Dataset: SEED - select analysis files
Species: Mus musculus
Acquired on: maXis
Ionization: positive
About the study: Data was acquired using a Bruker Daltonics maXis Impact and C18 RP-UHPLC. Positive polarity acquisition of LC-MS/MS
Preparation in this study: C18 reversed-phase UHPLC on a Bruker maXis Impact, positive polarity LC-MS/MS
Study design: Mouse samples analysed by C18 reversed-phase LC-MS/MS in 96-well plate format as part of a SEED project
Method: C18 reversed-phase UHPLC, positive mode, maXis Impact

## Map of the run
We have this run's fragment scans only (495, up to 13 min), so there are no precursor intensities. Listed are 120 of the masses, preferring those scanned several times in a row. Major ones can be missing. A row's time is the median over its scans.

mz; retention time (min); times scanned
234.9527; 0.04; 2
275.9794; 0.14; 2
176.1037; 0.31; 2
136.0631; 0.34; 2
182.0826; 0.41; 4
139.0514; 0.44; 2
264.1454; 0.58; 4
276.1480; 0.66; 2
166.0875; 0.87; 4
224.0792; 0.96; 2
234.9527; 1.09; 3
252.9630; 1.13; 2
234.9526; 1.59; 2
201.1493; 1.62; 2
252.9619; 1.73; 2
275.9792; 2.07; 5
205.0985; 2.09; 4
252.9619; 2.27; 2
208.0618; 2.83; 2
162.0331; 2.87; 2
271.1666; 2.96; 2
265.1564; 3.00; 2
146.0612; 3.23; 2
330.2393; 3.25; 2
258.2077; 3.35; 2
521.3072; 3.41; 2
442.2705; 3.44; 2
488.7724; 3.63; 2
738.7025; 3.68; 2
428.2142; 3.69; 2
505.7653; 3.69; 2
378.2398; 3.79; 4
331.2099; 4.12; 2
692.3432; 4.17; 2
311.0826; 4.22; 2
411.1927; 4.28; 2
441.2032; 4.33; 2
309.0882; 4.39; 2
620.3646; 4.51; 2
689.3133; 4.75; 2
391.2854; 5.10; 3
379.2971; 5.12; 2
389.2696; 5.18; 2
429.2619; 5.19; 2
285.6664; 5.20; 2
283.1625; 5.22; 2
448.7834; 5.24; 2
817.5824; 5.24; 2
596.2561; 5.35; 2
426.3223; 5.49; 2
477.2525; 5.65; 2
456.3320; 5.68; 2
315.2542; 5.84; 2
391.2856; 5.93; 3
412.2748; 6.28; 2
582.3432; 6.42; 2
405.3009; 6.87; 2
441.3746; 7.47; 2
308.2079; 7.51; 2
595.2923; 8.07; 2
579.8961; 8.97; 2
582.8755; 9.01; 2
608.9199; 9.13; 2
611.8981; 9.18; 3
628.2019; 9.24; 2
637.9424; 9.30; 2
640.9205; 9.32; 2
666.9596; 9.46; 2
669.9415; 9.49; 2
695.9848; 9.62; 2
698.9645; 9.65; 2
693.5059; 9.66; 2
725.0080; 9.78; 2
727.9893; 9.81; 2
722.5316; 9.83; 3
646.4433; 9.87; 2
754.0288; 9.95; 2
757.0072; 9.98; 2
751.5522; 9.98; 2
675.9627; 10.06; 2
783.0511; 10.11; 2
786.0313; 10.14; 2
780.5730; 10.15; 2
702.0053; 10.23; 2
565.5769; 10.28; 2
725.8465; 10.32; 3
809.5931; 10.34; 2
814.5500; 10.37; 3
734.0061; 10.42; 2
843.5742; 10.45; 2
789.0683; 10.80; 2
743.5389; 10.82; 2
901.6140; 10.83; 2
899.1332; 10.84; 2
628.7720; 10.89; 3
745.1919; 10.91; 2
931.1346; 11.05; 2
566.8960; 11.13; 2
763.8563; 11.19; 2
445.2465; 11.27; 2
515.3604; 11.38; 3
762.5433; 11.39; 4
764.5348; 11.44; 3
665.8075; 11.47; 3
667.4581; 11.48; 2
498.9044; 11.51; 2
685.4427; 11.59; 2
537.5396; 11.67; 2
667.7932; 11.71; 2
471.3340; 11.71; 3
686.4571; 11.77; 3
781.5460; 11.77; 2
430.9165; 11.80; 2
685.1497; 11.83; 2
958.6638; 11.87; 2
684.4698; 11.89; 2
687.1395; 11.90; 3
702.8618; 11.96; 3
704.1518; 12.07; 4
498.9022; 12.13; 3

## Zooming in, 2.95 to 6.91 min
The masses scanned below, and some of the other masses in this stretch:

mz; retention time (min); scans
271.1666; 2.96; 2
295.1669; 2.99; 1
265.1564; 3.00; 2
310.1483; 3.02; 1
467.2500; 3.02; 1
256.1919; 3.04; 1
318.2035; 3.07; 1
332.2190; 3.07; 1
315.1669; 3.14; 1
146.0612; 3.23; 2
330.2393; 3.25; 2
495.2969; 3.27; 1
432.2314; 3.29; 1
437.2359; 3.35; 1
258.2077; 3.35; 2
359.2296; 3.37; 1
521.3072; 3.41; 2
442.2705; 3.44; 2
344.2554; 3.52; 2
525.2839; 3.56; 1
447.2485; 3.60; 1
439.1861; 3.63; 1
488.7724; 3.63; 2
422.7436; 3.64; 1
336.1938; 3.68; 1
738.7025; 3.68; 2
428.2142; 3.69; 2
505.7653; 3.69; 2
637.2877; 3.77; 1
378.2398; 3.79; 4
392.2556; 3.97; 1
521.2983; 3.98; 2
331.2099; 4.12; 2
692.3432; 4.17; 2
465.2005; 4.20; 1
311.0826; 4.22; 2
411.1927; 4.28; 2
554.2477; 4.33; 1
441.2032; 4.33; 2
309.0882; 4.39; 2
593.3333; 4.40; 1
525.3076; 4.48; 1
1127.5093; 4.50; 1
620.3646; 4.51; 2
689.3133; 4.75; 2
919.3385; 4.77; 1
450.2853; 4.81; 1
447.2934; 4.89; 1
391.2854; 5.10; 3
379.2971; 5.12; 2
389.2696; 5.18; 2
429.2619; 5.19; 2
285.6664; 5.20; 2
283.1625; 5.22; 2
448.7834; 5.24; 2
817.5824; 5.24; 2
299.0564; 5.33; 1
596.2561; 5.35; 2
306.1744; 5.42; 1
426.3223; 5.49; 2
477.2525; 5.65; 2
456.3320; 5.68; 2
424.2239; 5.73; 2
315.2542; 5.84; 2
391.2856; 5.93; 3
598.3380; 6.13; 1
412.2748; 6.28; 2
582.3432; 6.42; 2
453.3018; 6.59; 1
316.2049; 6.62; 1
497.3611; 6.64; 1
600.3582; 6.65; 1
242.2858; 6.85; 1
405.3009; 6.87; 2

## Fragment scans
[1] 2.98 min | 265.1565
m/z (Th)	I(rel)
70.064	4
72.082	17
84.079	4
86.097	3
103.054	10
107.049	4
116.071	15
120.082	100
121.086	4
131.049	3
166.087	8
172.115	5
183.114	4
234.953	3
Ion C14H21N2O3+, likely [M+H]+ of C14H20N2O3; structure open.
Candidates for C14H20N2O3 [M+H]+, with the chance of each: Valylphenylalanine, CC(C)C(N)C(=O)NC(Cc1ccccc1)C(=O)O, p=0.10; not listed, p=0.90
Annotated peaks: 72.082 C4H10N+ loss of C10H11NO3; 103.054 C8H7+ loss of C6H14N2O3; 107.049 C7H7O+ loss of C7H14N2O2; 116.071 C5H10NO2+ loss of C9H11NO; 120.082 C8H10N+ loss of C6H11NO3; 166.087 C9H12NO2+ loss of C5H9NO; 172.115 C12H14N+ loss of C2H7NO3; 183.114 C9H15N2O2+ loss of C5H6O

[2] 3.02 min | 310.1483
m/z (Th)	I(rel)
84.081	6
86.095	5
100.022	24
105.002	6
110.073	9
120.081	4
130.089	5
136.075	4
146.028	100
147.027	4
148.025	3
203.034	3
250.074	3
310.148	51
Ion C16H24NO3S+, likely [M+H]+ of C16H23NO3S; structure open. This scan alone may not settle the call.
Candidates for C16H23NO3S [M+H]+, with the chance of each: CCC(C)(C)c1ccc(OCC2NC(C(=O)O)CS2)cc1, p=0.21; Cc1ccc(C(C)(C)C)c(OCC2NC(C(=O)O)CS2)c1, p=0.04; not listed, p=0.75
Annotated peaks: 84.081 C5H10N+; 100.022 C4H6NS+; 105.002 C3H5O2S+; 146.028 C5H8NO2S+ loss of C11H16O; 310.148 C16H24NO3S+ (precursor)

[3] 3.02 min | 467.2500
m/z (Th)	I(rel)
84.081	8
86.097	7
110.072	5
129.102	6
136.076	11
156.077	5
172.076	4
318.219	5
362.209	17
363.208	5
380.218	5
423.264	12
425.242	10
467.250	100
Tentative composition C20H36N4NaO7+. Another ion of the same compound would help confirm this.
Annotated peaks: 84.081 C5H10N+; 86.097 C5H12N+; 110.072 C5H8N3+; 136.076 C8H10NO+; 156.077 C6H10N3O2+; 172.076 C11H10NO+; 363.208 C18H27N4O4+; 423.264 C19H36N4NaO5+ loss of CO2; 467.250 C20H36N4NaO7+ (precursor)

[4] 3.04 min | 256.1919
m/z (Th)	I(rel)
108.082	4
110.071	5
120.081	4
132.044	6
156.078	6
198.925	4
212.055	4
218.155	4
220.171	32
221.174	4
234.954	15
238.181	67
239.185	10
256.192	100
Tentative composition C14H26NO3+.
Annotated peaks: 108.082 C7H10N+ loss of C7H16O3; 120.081 C8H10N+; 220.171 C14H22NO+ loss of 2 H2O; 238.181 C14H24NO2+ loss of H2O; 256.192 C14H26NO3+ (precursor)

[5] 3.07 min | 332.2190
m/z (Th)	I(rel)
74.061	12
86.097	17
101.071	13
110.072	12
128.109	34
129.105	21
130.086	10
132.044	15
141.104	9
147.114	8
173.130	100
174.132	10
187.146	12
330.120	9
Ion C15H30N3O5+, likely [M+H]+ of C15H29N3O5; structure open.
Candidates for C15H29N3O5 [M+H]+, with the chance of each: Thr-Val-Ile, CCC(C)C(NC(=O)C(NC(=O)C(N)C(C)O)C(C)C)C(=O)O, p=0.19; Thr-Val-Leu, CC(C)CC(NC(=O)C(NC(=O)C(N)C(C)O)C(C)C)C(=O)O, p=0.17; not listed, p=0.64
Annotated peaks: 74.061 C3H8NO+; 86.097 C5H12N+; 101.071 C4H9N2O+; 110.072 C5H8N3+; 128.109 C7H14NO+; 130.086 C6H12NO2+; 141.104 C7H13N2O+ loss of C8H17NO4; 147.114 C6H15N2O2+ loss of C9H15NO3; 173.130 C8H17N2O2+ loss of C7H13NO3; 187.146 C9H19N2O2+ loss of C6H11NO3

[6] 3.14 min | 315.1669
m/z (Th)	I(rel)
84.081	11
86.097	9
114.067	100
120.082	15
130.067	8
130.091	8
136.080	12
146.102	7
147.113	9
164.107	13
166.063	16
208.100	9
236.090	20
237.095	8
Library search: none. No confident formula. Small ions: 147.113 C6H15N2O2+, 130.067 C9H8N+, 120.082 C8H10N+, 86.097 C5H12N+, 84.081 C5H10N+. Commonly read as 120.082 (phenylalanine immonium), though other structures fit.

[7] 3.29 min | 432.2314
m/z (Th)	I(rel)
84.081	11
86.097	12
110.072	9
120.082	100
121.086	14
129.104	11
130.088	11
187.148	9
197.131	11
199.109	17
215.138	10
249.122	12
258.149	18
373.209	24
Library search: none. No confident formula. Small ions: 129.104 C6H13N2O+, 120.082 C8H10N+, 86.097 C5H12N+, 84.081 C5H10N+. Commonly read as 120.082 (phenylalanine immonium), though other structures fit.

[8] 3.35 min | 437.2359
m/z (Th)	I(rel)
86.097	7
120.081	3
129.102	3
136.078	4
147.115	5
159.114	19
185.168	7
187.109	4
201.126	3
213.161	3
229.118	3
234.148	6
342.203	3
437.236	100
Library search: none. No confident formula. Small ions: 136.078 C8H10NO+, 86.097 C5H12N+. Commonly read as 136.078 (tyrosine immonium), 86.097 (leucine or isoleucine immonium), though other structures fit.

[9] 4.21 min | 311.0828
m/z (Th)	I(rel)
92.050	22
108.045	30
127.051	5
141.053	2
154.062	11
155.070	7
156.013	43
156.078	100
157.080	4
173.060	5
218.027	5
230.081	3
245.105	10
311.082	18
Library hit: Sulfadimethoxine; C12H14N4O4S; [M+H]+; COc1cc(NS(=O)(=O)c2ccc(N)cc2)nc(OC)n1. The spectrum does not separate it from Sulfadoxine (COc1ncnc(NS(=O)(=O)c2ccc(N)cc2)c1OC).
Annotated peaks: 92.050 C6H6N+; 108.045 C6H6NO+; 127.051 C5H7N2O2+ loss of C7H8N2O2S; 154.062 C6H8N3O2+ loss of C6H7NO2S; 156.013 C6H6NO2S+ loss of C6H9N3O2; 156.078 C6H10N3O2+ loss of C6H5NO2S; 245.105 C12H13N4O2+ loss of H2O2S; 311.082 C12H15N4O4S+ (precursor)

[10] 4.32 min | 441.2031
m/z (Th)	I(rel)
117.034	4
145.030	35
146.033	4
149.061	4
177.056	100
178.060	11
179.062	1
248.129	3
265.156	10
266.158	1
Level 2: Diferuloyl putrescine | C24H28N2O6 | [M+H]+ | COc1cc(C=CC(=O)NCCCCNC(=O)C=Cc2ccc(O)c(OC)c2)ccc1O.
Annotated peaks: 117.034 C8H5O+; 145.030 C9H5O2+; 149.061 C9H9O2+ (piece *C=Cc1ccc(O)c(OC)c1); 177.056 C10H9O3+ feruloyl acylium; 248.129 C14H18NO3+ (piece *CCCCNC(=O)C=Cc1ccc(O)c(OC)c1); 265.156 C14H21N2O3+ (piece *NCCCCNC(=O)C=Cc1ccc(O)c(OC)c1)

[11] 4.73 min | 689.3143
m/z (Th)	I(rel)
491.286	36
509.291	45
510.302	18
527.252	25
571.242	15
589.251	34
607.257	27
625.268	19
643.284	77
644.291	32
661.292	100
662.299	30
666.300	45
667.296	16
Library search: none. No confident formula.

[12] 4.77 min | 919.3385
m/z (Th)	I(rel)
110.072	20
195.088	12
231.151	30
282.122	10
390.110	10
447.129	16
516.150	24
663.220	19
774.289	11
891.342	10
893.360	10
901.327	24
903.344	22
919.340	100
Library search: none. No confident formula. Neutral losses: H2O to 901.327, CO to 891.342.

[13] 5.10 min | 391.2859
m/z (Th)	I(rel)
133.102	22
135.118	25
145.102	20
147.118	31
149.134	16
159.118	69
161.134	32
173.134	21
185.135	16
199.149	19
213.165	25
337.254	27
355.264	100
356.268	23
Ion C24H39O4+, likely [M+H]+ of C24H38O4; structure open.
Candidates, with the chance of each: CC(CCC(=O)O)C1CCC2C3CC(=O)C4CC(O)CCC4(C)C3CCC12C as [M+H]+, p=0.16; 3beta,7beta-Dihydroxychol-5-en-24-oic Acid, CC(CCC(=O)O)C1CCC2C3C(O)C=C4CC(O)CCC4(C)C3CCC12C as [M+H]+, p=0.06; Muricholic acid, CC(CCC(=O)O)C1CCC2C3C(O)C(O)C4CC(O)CCC4(C)C3CCC12C as [M+H-H2O]+, p=0.04; 12alpha-hydroxy-3-oxo-5beta-cholan-24-oate, CC(CCC(=O)O)C1CCC2C3CCC4CC(=O)CCC4(C)C3CC(O)C12C as [M+H]+, p=0.04; not listed, p=0.70
Annotated peaks: 133.102 C10H13+; 135.118 C10H15+; 145.102 C11H13+; 147.118 C11H15+; 149.134 C11H17+; 159.118 C12H15+; 161.134 C12H17+; 173.134 C13H17+; 185.135 C14H17+; 199.149 C15H19+ loss of C9H20O4; 213.165 C16H21+ loss of C8H18O4; 337.254 C24H33O+ loss of 3 H2O; 355.264 C24H35O2+ loss of 2 H2O

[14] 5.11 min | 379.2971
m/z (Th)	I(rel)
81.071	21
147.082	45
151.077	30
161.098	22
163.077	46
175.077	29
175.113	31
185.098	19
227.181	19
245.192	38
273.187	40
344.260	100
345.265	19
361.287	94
Tentative composition C22H39N2O3+.
Annotated peaks: 81.071 C6H9+; 147.082 C10H11O+; 151.077 C9H11O2+; 161.098 C11H13O+; 163.077 C10H11O2+; 175.077 C11H11O2+; 175.113 C12H15O+; 185.098 C13H13O+; 245.192 C17H25O+ loss of C5H14N2O2; 344.260 C22H34NO2+ loss of H2O + NH3; 361.287 C22H37N2O2+ loss of H2O

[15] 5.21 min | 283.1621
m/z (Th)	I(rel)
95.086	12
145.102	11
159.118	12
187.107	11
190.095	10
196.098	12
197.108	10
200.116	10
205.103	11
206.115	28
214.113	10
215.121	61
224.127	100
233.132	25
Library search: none. No confident formula.

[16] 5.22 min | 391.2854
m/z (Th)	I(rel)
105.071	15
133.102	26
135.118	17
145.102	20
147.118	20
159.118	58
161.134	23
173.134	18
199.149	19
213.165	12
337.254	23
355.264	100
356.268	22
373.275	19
Composition C24H39O4+; not identified further. Likely class: Steroids and steroid derivatives.
Annotated peaks: 105.071 C8H9+; 133.102 C10H13+; 135.118 C10H15+; 145.102 C11H13+; 147.118 C11H15+; 159.118 C12H15+; 161.134 C12H17+; 173.134 C13H17+; 199.149 C15H19+ loss of C9H20O4; 213.165 C16H21+ loss of C8H18O4; 337.254 C24H33O+ loss of 3 H2O; 355.264 C24H35O2+ loss of 2 H2O; 373.275 C24H37O3+ loss of H2O

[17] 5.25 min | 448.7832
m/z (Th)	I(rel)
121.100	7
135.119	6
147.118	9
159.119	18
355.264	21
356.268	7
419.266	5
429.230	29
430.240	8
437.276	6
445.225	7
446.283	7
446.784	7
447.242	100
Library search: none. No confident formula. Small ions: 147.118 C11H15+, 135.119 C10H15+.

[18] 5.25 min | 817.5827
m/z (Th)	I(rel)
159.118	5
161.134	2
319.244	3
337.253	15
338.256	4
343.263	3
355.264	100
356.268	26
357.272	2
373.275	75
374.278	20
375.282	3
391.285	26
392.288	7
Tentative composition C48H81O10+.
Annotated peaks: 159.118 C12H15+; 337.253 C24H33O+; 355.264 C24H35O2+; 373.275 C24H37O3+; 391.285 C24H39O4+

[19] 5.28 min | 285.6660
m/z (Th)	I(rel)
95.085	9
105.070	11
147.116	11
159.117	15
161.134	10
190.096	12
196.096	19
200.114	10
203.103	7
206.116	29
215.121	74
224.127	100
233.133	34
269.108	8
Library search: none. No confident formula.

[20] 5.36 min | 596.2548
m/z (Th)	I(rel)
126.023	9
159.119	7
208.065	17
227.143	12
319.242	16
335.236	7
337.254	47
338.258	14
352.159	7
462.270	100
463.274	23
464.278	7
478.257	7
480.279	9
[M+H]+ of C26H45NO10S2; a weak lead is 3-Sulfocholyltaurine, CC(CCC(=O)NCCS(=O)(=O)O)C1CCC2C3C(O)CC4CC(OS(=O)(=O)O)CCC4(C)C3CC(O)C12C or something close to it.
Candidates for C26H45NO10S2 [M+H]+, with the chance of each: 3-Sulfocholyltaurine, CC(CCC(=O)NCCS(=O)(=O)O)C1CCC2C3C(O)CC4CC(OS(=O)(=O)O)CCC4(C)C3CC(O)C12C, p=0.40; CC(CCC(=O)NCCS(=O)(=O)O)C1CCC2C3C(OS(=O)(=O)O)CC4CC(O)CCC4(C)C3CC(O)C12C, p=0.13; CC(CCC(=O)NCCS(=O)(=O)O)C1CCC2C3C(OS(=O)(=O)O)C(O)C4CC(O)CCC4(C)C3CCC12C, p=0.06; not listed, p=0.41
Annotated peaks: 126.023 C2H8NO3S+; 159.119 C12H15+; 208.065 C7H14NO4S+; 227.143 C16H19O+; 319.242 C24H31+; 337.254 C24H33O+; 352.159 C18H26NO4S+; 462.270 C22H40NO9+ loss of C4H6OS2

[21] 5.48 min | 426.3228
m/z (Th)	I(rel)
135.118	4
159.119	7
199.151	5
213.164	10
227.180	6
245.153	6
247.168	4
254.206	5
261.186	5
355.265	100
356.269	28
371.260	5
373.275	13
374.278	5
Tentative: cholic acid (C24H40O5, [M+NH4]+), CC12C(O)CC3C(C(O)CC4CC(O)CCC43C)C1CCC2C(C)CCC(=O)O, or a close isomer.
Annotated peaks: 135.118 C10H15+; 199.151 C15H19+; 213.164 C16H21+; 227.180 C17H23+; 355.265 C24H35O2+; 373.275 C24H37O3+ loss of 2 H2O + NH3

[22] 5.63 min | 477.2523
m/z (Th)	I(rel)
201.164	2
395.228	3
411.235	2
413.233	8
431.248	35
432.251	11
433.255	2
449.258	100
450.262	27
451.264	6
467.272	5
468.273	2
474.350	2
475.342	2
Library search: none. Ranked ion formulas (unconfirmed): C27H33N4O4+ 0.14. Neutral losses: CO to 449.258, CH2O2 to 431.248.

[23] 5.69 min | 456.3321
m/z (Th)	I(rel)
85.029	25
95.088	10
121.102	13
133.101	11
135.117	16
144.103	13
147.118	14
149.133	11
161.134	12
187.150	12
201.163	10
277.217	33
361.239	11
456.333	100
[M+H]+ of CAR 18:2;O2, C25H45NO6 (rule-based lipid annotation).
Annotated peaks: 85.029 C4H5O2+; 121.102 C9H13+; 133.101 C10H13+; 135.117 C10H15+; 144.103 C7H14NO2+; 147.118 C11H15+; 149.133 C11H17+; 161.134 C12H17+; 187.150 C14H19+; 277.217 C18H29O2+ loss of C7H17NO4; 361.239 C22H33O4+; 456.333 C25H46NO6+ (precursor)

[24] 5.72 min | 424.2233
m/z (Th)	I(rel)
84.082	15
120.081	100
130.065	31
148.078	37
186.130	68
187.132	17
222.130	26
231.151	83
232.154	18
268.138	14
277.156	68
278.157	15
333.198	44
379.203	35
Ion C24H30N3O4+, likely [M+H]+ of C24H29N3O4; structure open.
Annotated peaks: 84.082 C5H10N+; 120.081 C8H10N+; 130.065 C9H8N+; 148.078 C9H10NO+; 186.130 C13H16N+; 222.130 C16H16N+; 231.151 C14H19N2O+ loss of C10H11NO3; 277.156 C15H21N2O3+ loss of C9H9NO; 333.198 C22H25N2O+ loss of C2H5NO3; 379.203 C23H27N2O3+ loss of CH3NO

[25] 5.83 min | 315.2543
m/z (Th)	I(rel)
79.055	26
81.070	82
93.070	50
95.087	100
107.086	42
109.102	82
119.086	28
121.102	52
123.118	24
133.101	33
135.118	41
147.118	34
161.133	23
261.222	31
Ion C18H35O4+, likely [M+H]+ of C18H34O4; structure open.
Candidates for C18H34O4 [M+H]+, with the chance of each: 18-hydroxy-(9,10)-epoxy-octadecanoate, O=C(O)CCCCCCCC1OC1CCCCCCCCO, p=0.11; not listed, p=0.89
Annotated peaks: 79.055 C6H7+; 81.070 C6H9+; 93.070 C7H9+; 95.087 C7H11+; 107.086 C8H11+; 109.102 C8H13+; 119.086 C9H11+; 121.102 C9H13+; 123.118 C9H15+ loss of C9H20O4; 133.101 C10H13+; 135.118 C10H15+; 147.118 C11H15+; 161.133 C12H17+; 261.222 C18H29O+ loss of 3 H2O

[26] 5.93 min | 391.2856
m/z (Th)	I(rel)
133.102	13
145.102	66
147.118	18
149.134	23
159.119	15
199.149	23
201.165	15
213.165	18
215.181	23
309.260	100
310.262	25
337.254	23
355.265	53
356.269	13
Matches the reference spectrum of 12-Ketolithocholic acid. Formula C24H38O4, ion [M+H]+, structure CC(CCC(=O)O)C1CCC2C3CCC4CC(O)CCC4(C)C3CC(=O)C12C.
Annotated peaks: 133.102 C10H13+; 145.102 C11H13+; 147.118 C11H15+; 149.134 C11H17+; 159.119 C12H15+; 199.149 C15H19+ loss of C9H20O4; 201.165 C15H21+ loss of C9H18O4; 213.165 C16H21+ loss of C8H18O4; 215.181 C16H23+ loss of C8H16O4; 309.260 C23H33+; 337.254 C24H33O+ loss of 3 H2O; 355.265 C24H35O2+ loss of 2 H2O

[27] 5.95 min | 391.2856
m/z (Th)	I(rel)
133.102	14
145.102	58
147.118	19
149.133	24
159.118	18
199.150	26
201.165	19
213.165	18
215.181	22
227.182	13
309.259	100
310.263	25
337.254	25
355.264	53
[M+H]+, C24H38O4, CC(CCC(=O)O)C1CCC2C3CCC4CC(O)CCC4(C)C3CC(=O)C12C, 12-Ketolithocholic acid [level 2].
Annotated peaks: 133.102 C10H13+; 145.102 C11H13+; 147.118 C11H15+; 149.133 C11H17+; 159.118 C12H15+; 199.150 C15H19+ loss of C9H20O4; 201.165 C15H21+ loss of C9H18O4; 213.165 C16H21+ loss of C8H18O4; 215.181 C16H23+ loss of C8H16O4; 227.182 C17H23+ loss of C7H16O4; 309.259 C23H33+; 337.254 C24H33O+ loss of 3 H2O; 355.264 C24H35O2+ loss of 2 H2O

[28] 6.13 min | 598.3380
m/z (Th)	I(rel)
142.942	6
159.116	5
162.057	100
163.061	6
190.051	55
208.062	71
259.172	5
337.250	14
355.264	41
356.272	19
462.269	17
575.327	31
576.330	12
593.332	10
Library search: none. Ranked ion formulas (unconfirmed): C34H48NO8+ 0.14; C32H49NNaO8+ 0.10.

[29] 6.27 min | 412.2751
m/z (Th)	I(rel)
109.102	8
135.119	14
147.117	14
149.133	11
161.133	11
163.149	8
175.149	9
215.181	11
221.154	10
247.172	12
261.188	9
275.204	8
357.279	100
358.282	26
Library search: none. No confident formula. Small ions: 163.149 C12H19+, 161.133 C12H17+, 149.133 C11H17+, 135.119 C10H15+, 109.102 C8H13+.

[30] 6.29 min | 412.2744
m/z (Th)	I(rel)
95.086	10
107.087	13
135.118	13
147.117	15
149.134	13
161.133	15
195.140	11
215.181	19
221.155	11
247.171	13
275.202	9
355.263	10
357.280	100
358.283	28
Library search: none. No confident formula. Small ions: 149.134 C11H17+, 135.118 C10H15+, 107.087 C8H11+, 95.086 C7H11+.

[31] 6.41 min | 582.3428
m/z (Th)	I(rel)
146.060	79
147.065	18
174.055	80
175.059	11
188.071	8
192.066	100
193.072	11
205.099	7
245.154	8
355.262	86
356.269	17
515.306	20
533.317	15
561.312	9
Ion C34H48NO7+, likely [M+H]+ of C34H47NO7; structure open. This scan alone may not settle the call.
Candidates for C34H47NO7 [M+H]+, with the chance of each: CC(CCC(=O)O)C1CCC2C3C(O)CC4CC(OC(=O)CC5C(=O)Nc6ccccc65)CCC4(C)C3CC(O)C12C (in silico), p=0.18; not listed, p=0.82
Annotated peaks: 146.060 C9H8NO+; 174.055 C10H8NO2+; 188.071 C11H10NO2+; 192.066 C10H10NO3+; 245.154 C16H21O2+; 515.306 C30H43O7+ loss of C4H5N

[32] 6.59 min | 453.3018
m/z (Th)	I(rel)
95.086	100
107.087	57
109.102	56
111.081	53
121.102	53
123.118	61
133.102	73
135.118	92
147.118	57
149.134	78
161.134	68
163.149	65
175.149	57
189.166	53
Tentative composition C29H41O4+.
Annotated peaks: 95.086 C7H11+; 107.087 C8H11+; 109.102 C8H13+; 111.081 C7H11O+; 121.102 C9H13+; 123.118 C9H15+; 133.102 C10H13+; 135.118 C10H15+; 147.118 C11H15+; 149.134 C11H17+; 161.134 C12H17+; 163.149 C12H19+; 175.149 C13H19+; 189.166 C14H21+

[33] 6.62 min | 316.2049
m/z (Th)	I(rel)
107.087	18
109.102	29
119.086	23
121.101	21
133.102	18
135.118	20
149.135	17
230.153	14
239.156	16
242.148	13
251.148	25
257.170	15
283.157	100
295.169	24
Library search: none. No confident formula. Small ions: 149.135 C11H17+, 135.118 C10H15+, 133.102 C10H13+, 119.086 C9H11+, 109.102 C8H13+, 107.087 C8H11+.

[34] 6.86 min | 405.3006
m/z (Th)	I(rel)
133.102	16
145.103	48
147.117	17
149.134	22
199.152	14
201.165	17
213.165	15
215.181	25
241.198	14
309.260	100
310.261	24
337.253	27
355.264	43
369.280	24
C25H40O4, seen as [M+H]+. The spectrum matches methyl (3alpha)-3-hydroxy-12-oxocholan-24-oate, COC(=O)CCC(C)C1CCC2C3CCC4CC(O)CCC4(C)C3CC(=O)C12C (MSI level 2).
Annotated peaks: 133.102 C10H13+; 145.103 C11H13+; 147.117 C11H15+; 149.134 C11H17+; 201.165 C15H21+; 213.165 C16H21+ loss of C9H20O4; 215.181 C16H23+ loss of C9H18O4; 241.198 C18H25+ loss of C7H16O4; 309.260 C23H33+; 337.253 C24H33O+; 355.264 C24H35O2+; 369.280 C25H37O2+ loss of 2 H2O

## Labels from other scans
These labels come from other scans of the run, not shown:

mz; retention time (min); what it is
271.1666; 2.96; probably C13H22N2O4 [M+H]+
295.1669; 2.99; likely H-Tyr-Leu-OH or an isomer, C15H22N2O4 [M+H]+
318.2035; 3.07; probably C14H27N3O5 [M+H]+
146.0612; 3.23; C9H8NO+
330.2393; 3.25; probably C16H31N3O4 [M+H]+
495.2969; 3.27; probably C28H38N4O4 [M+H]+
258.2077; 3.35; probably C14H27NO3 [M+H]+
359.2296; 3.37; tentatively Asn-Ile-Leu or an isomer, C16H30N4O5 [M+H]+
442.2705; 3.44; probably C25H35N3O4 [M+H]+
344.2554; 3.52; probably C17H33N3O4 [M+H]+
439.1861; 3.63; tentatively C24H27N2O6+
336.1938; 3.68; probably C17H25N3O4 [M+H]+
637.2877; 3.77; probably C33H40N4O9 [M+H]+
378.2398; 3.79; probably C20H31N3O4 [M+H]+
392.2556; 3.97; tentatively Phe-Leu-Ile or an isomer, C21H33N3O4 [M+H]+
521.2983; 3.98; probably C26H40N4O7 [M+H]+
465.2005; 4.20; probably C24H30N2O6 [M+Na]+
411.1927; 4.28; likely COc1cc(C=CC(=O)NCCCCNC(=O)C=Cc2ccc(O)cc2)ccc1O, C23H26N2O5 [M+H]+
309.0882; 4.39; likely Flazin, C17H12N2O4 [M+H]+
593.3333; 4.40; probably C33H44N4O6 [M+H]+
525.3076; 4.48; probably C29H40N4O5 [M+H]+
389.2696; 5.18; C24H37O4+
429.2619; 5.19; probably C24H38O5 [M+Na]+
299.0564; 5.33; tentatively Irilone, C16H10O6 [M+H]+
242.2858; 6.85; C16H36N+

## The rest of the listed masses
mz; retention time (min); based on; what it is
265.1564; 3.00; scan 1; probably C14H20N2O3 [M+H]+
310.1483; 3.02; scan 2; probably C16H23NO3S [M+H]+
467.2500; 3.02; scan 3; tentatively C20H36N4NaO7+
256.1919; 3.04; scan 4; tentatively C14H26NO3+
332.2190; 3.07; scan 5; probably C15H29N3O5 [M+H]+
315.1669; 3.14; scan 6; unknown
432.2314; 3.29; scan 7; unknown
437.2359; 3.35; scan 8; unknown
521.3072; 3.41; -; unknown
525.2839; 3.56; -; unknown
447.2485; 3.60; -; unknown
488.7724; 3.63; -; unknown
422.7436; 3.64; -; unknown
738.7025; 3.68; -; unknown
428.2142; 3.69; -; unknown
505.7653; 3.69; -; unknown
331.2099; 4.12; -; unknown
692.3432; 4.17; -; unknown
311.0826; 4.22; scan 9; putatively Sulfadimethoxine or an isomer, C12H14N4O4S [M+H]+, often an added standard
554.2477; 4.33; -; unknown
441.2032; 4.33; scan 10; putatively Diferuloyl putrescine, C24H28N2O6 [M+H]+
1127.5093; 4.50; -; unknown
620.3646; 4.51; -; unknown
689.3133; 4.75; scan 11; unknown
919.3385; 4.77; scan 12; unknown
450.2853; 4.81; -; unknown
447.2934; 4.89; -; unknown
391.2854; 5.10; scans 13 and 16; probably C24H38O4 [M+H]+
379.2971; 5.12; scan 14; tentatively C22H39N2O3+
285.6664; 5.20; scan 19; unknown
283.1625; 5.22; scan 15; unknown
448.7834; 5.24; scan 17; unknown
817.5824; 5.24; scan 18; tentatively C48H81O10+
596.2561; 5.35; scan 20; tentatively 3-Sulfocholyltaurine or an isomer, C26H45NO10S2 [M+H]+
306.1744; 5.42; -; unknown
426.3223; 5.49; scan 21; tentatively cholic acid or an isomer, C24H40O5 [M+NH4]+
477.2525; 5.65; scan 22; unknown
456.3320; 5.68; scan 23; CAR 18:2;O2, C25H45NO6 [M+H]+
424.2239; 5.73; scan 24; probably C24H29N3O4 [M+H]+
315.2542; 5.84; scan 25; probably C18H34O4 [M+H]+
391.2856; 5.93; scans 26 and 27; putatively 12-Ketolithocholic acid, C24H38O4 [M+H]+
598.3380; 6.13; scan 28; unknown
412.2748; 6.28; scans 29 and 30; unknown
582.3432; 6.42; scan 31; probably C34H47NO7 [M+H]+
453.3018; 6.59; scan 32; tentatively C29H41O4+
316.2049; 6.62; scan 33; unknown
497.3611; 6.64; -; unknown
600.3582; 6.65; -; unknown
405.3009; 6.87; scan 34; putatively methyl (3alpha)-3-hydroxy-12-oxocholan-24-oate, C25H40O4 [M+H]+